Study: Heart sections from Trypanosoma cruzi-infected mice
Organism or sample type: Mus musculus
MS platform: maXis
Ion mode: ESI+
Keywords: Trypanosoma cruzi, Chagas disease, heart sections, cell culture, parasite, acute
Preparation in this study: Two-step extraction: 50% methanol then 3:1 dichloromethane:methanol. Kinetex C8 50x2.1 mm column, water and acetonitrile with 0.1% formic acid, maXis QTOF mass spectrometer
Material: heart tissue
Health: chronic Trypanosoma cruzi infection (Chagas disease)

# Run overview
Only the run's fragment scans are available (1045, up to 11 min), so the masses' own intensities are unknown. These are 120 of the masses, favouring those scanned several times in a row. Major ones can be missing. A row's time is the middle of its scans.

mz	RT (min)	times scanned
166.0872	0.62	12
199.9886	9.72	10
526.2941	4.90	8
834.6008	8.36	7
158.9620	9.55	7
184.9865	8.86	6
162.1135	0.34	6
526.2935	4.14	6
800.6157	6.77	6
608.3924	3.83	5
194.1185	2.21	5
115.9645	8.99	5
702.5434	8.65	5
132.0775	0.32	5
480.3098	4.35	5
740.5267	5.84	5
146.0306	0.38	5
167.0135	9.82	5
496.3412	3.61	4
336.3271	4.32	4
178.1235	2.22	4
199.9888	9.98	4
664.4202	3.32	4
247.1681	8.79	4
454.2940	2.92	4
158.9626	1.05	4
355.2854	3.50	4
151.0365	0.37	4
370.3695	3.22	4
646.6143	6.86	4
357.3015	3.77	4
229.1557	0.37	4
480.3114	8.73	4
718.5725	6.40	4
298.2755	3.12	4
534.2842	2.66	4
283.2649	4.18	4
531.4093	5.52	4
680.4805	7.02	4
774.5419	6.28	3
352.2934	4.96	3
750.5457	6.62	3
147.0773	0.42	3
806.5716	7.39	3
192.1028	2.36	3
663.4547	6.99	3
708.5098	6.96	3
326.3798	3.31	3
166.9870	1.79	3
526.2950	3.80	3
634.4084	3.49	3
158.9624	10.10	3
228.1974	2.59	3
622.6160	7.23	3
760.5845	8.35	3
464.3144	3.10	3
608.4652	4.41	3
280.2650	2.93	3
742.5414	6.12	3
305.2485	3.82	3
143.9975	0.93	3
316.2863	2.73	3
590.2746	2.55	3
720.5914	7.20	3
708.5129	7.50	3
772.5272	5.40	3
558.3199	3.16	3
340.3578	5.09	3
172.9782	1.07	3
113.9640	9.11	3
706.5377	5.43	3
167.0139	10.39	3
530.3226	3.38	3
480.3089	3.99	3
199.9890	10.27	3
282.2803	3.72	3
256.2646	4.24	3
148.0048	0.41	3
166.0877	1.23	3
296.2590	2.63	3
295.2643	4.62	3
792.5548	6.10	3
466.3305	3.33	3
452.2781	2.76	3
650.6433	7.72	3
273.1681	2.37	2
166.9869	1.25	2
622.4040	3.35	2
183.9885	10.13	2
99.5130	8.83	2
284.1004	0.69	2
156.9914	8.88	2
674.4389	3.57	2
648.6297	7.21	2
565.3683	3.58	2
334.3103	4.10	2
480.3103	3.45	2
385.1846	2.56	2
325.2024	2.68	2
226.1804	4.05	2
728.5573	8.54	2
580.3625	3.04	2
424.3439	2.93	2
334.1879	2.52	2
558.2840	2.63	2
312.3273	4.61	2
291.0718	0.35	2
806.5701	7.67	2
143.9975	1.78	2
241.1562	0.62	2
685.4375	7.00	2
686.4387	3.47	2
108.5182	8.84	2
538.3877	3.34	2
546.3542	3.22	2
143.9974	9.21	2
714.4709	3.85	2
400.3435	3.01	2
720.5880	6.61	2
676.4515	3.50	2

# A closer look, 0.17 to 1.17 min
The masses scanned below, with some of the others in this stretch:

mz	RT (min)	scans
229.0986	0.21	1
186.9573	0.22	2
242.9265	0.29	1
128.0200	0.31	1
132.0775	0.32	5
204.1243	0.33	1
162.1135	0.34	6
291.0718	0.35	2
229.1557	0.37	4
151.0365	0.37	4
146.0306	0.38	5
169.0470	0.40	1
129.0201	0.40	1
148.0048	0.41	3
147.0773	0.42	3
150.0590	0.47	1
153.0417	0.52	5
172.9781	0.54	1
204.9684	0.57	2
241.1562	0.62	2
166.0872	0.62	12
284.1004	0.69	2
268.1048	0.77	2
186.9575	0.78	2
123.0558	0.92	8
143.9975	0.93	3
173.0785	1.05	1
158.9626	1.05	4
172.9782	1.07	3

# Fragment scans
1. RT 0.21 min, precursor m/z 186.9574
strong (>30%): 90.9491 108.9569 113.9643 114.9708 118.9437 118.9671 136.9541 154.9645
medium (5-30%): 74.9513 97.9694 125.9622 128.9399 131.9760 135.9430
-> Reads as inorganic or metal-containing ion. (p = 0.80)

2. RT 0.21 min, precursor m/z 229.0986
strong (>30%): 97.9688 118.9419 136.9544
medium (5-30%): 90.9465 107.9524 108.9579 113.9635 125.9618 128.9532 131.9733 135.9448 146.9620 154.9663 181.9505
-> Reads as inorganic or metal-containing ion. (p = 0.80)

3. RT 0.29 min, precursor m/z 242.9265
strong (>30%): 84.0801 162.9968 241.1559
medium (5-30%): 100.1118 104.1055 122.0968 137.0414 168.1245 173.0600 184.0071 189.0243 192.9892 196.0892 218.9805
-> No confident match or formula.

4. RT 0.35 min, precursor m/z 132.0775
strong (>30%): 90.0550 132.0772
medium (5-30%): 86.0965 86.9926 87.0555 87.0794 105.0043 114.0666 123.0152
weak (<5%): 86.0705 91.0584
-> [M+H]+ of C4H9N3O2; best candidate, uncertain: Creatine, CN(CC(=O)O)C(=N)N. This scan alone may not settle the call. (p = 0.66).
Fragment ions:
  132.0772 = C4H10N3O2+ (precursor)
  114.0666 = C4H8N3O+
  90.0550 = C3H8NO2+
  87.0555 = C3H7N2O+
  86.0705 = C3H8N3+
Possible structures for C4H9N3O2 [M+H]+ (probability):
  Creatine, CN(CC(=O)O)C(=N)N, p=0.66
  2-carbamimidamidopropanoic acid, CC(NC(=N)N)C(=O)O, p=0.04
  none of these, p=0.30

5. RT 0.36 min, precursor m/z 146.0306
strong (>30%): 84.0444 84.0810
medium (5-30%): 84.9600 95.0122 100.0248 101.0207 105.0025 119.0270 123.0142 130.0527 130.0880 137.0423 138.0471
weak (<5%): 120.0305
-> No annotation.

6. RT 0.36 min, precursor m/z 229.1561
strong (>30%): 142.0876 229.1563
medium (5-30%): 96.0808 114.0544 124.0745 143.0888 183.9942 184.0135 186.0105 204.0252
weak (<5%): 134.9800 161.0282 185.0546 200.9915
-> [M]+ of C11H21N2O3; best candidate, uncertain: Tmap, CC(C(=O)N1CCCC1C(=O)[O-])[N+](C)(C)C. This scan alone may not settle the call. (p = 0.63).
Fragment ions:
  229.1563 = C11H21N2O3+ (precursor)
  142.0876 = C7H12NO2+
  124.0745 = C7H10NO+
  114.0544 = C5H8NO2+
  96.0808 = C6H10N+
Possible structures for C11H20N2O3 [M]+ (probability):
  Tmap, CC(C(=O)N1CCCC1C(=O)[O-])[N+](C)(C)C, p=0.63
  none of these, p=0.37

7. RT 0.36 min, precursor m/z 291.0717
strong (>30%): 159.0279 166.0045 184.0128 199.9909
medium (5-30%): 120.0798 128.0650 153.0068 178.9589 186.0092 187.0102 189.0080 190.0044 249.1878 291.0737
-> Likely Inosine, O=c1nc[nH]c2c1ncn2C1OC(CO)C(O)C1O (C10H12N4O5, [M+Na]+). Another ion of the same compound would help confirm this. (p = 0.80).
Fragment ions:
  159.0279 = C5H4N4NaO+

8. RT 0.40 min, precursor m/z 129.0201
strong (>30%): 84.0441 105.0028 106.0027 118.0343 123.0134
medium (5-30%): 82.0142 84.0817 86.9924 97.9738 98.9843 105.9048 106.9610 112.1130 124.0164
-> No confident match or formula.

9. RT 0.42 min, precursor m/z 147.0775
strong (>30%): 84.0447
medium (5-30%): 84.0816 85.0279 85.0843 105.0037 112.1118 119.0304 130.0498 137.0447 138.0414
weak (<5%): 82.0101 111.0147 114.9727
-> Ion formula probably C5H11N2O3+. (p = 0.72).
Fragment ions:
  130.0498 = C5H8NO3+
  85.0279 = C4H5O2+
  84.0447 = C4H6NO+
Possible structures for C5H10N2O3 [M+H]+ (probability):
  Glutamine, NC(=O)CCC(N)C(=O)O, p=0.10
  none of these, p=0.90

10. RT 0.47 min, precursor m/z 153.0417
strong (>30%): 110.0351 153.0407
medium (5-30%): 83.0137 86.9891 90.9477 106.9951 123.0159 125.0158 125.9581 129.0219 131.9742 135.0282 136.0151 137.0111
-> Likely formula C5H4N4O2 ([M+H]+, ion C5H5N4O2+). (p = 0.84).
Fragment ions:
  153.0407 = C5H5N4O2+ (precursor)
  137.0111 = C4HN4O2+
  110.0351 = C4H4N3O+
Possible structures for C5H4N4O2 [M+H]+ (probability):
  Oxypurinol, O=c1nc2[nH][nH]cc-2c(=O)[nH]1, p=0.09
  3-hydroxy-7H-purin-6-one, O=c1ncn(O)c2nc[nH]c12, p=0.04
  none of these, p=0.87

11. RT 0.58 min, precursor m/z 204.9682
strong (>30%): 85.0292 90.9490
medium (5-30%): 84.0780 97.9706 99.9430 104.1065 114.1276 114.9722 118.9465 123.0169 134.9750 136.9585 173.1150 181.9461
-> No confident match or formula.

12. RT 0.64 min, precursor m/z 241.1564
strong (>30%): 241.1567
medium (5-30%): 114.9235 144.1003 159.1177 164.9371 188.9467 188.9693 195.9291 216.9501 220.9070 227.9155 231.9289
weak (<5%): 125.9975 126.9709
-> Ion formula probably C12H21N2O3+. This scan alone may not settle the call.

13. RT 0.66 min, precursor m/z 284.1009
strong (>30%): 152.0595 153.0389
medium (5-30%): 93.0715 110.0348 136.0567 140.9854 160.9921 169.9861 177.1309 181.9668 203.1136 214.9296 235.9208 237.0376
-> Tentatively Guanosine, Nc1nc2c(ncn2C2OC(CO)C(O)C2O)c(=O)[nH]1 or a related isomer (C10H13N5O5, [M+H]+). (p = 0.56).
Fragment ions:
  110.0348 = C4H4N3O+
  93.0715 = C7H9+
Possible structures for C10H13N5O5 [M+H]+ (probability):
  Guanosine, Nc1nc2c(ncn2C2OC(CO)C(O)C2O)c(=O)[nH]1, p=0.26
  7-beta-Ribofuranosylguanine, Nc1nc2ncn(C3OC(CO)C(O)C3O)c2c(=O)[nH]1, p=0.04
  none of these, p=0.70

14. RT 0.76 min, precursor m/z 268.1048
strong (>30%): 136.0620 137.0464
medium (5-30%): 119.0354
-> Likely Adenosine, Nc1ncnc2c1ncn2C1OC(CO)C(O)C1O (C10H13N5O4, [M+H]+). (p = 0.84).
Fragment ions:
  137.0464 = C5H5N4O+
  136.0620 = C5H6N5+ protonated adenine
Possible structures for C10H13N5O4 [M+H]+ (probability):
  Adenosine, Nc1ncnc2c1ncn2C1OC(CO)C(O)C1O, p=0.84
  none of these, p=0.16

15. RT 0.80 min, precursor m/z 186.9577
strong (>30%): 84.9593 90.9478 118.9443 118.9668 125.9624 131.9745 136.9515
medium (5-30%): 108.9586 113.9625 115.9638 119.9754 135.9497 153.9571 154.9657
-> Reads as inorganic or metal-containing ion. This scan alone may not settle the call. (p = 0.78)

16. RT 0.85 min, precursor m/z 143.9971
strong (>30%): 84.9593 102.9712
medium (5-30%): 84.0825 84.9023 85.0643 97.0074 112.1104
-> Reads as inorganic or metal-containing ion. This scan alone may not settle the call. (p = 0.77)

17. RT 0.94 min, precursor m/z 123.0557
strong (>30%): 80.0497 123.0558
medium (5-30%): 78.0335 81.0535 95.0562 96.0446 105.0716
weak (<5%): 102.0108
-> Likely Nicotinamide, NC(=O)c1cccnc1 (C6H6N2O, [M+H]+). (p = 0.89).
Fragment ions:
  123.0558 = C6H7N2O+ (precursor)
  96.0446 = C5H6NO+
  80.0497 = C5H6N+
  78.0335 = C5H4N+
Possible structures for C6H6N2O [M+H]+ (probability):
  Nicotinamide, NC(=O)c1cccnc1, p=0.89
  none of these, p=0.11

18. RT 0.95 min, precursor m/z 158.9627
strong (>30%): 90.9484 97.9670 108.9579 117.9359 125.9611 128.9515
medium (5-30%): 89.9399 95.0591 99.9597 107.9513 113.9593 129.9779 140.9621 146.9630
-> Reads as salt cluster ion. (p = 0.80)

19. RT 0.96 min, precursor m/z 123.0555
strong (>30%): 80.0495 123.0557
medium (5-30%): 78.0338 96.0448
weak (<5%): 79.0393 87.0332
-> Likely Nicotinamide, NC(=O)c1cccnc1 (C6H6N2O, [M+H]+). (p = 0.90).
Fragment ions:
  123.0557 = C6H7N2O+ (precursor)
  96.0448 = C5H6NO+
  80.0495 = C5H6N+
  78.0338 = C5H4N+
Possible structures for C6H6N2O [M+H]+ (probability):
  Nicotinamide, NC(=O)c1cccnc1, p=0.90
  none of these, p=0.10

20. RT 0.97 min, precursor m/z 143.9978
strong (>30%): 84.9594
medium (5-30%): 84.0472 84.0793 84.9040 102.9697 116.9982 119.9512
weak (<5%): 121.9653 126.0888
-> Reads as inorganic or metal-containing ion. This scan alone may not settle the call. (p = 0.68)

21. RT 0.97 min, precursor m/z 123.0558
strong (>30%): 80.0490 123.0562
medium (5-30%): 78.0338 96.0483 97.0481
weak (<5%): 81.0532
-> Likely Nicotinamide, NC(=O)c1cccnc1 (C6H6N2O, [M+H]+). (p = 0.90).
Fragment ions:
  123.0562 = C6H7N2O+ (precursor)
  80.0490 = C5H6N+
  78.0338 = C5H4N+
Possible structures for C6H6N2O [M+H]+ (probability):
  Nicotinamide, NC(=O)c1cccnc1, p=0.90
  none of these, p=0.10

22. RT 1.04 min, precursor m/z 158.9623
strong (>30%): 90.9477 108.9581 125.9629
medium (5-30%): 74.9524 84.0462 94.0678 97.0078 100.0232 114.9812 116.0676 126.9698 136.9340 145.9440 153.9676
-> Reads as salt cluster ion. This scan alone may not settle the call. (p = 0.78)

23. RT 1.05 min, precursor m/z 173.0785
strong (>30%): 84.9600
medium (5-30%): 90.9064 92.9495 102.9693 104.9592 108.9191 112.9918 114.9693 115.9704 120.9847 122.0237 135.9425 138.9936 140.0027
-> Reads as inorganic or metal-containing ion. This scan alone may not settle the call. (p = 0.71)

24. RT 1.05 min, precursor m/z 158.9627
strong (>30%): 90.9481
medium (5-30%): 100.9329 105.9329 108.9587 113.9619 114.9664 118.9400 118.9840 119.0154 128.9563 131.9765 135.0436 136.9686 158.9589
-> Reads as salt cluster ion. This scan alone may not settle the call. (p = 0.71)

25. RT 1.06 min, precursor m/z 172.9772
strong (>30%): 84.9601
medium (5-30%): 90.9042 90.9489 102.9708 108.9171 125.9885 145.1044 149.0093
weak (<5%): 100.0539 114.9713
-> Reads as inorganic or metal-containing ion. This scan alone may not settle the call. (p = 0.78)

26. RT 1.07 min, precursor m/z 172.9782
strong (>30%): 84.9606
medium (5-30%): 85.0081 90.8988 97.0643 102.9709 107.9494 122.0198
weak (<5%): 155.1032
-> Reads as inorganic or metal-containing ion. This scan alone may not settle the call. (p = 0.78)

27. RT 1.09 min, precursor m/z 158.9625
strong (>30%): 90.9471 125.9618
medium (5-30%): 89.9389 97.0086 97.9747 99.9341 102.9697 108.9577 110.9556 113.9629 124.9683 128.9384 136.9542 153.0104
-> Reads as salt cluster ion. This scan alone may not settle the call. (p = 0.74)

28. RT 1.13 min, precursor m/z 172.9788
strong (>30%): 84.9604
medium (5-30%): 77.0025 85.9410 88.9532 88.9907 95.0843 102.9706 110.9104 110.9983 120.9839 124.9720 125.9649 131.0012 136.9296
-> Reads as inorganic or metal-containing ion. This scan alone may not settle the call. (p = 0.78)

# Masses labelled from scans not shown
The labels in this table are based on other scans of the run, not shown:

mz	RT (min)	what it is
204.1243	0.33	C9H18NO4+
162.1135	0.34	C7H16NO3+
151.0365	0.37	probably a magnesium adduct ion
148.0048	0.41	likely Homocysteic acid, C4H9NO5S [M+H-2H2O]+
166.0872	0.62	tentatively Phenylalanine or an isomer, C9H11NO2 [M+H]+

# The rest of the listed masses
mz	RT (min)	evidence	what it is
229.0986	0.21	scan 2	probably an inorganic or metal-containing ion
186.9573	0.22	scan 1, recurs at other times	probably an inorganic or metal-containing ion (perhaps background, or a peak's tail)
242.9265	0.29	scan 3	not assigned
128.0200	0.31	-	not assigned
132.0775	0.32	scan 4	tentatively Creatine, C4H9N3O2 [M+H]+
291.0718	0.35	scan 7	likely Inosine, C10H12N4O5 [M+Na]+
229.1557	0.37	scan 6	tentatively Tmap, C11H21N2O3 [M]+
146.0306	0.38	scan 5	not assigned
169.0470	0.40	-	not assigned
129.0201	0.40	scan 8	not assigned
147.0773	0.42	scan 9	tentatively C5H11N2O3+
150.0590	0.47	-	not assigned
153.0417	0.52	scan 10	probably C5H4N4O2 [M+H]+
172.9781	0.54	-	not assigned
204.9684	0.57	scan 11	not assigned
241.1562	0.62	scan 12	tentatively C12H21N2O3+
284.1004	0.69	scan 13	tentatively Guanosine or an isomer, C10H13N5O5 [M+H]+
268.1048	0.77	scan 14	likely Adenosine, C10H13N5O4 [M+H]+
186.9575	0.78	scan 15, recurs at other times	probably an inorganic or metal-containing ion (perhaps background, or a peak's tail)
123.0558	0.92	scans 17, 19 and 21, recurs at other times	likely Nicotinamide, C6H6N2O [M+H]+ (perhaps background, or a peak's tail)
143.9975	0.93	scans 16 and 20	probably an inorganic or metal-containing ion
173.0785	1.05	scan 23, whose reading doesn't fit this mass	not assigned
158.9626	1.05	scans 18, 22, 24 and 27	probably a salt cluster ion
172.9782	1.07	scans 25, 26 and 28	probably an inorganic or metal-containing ion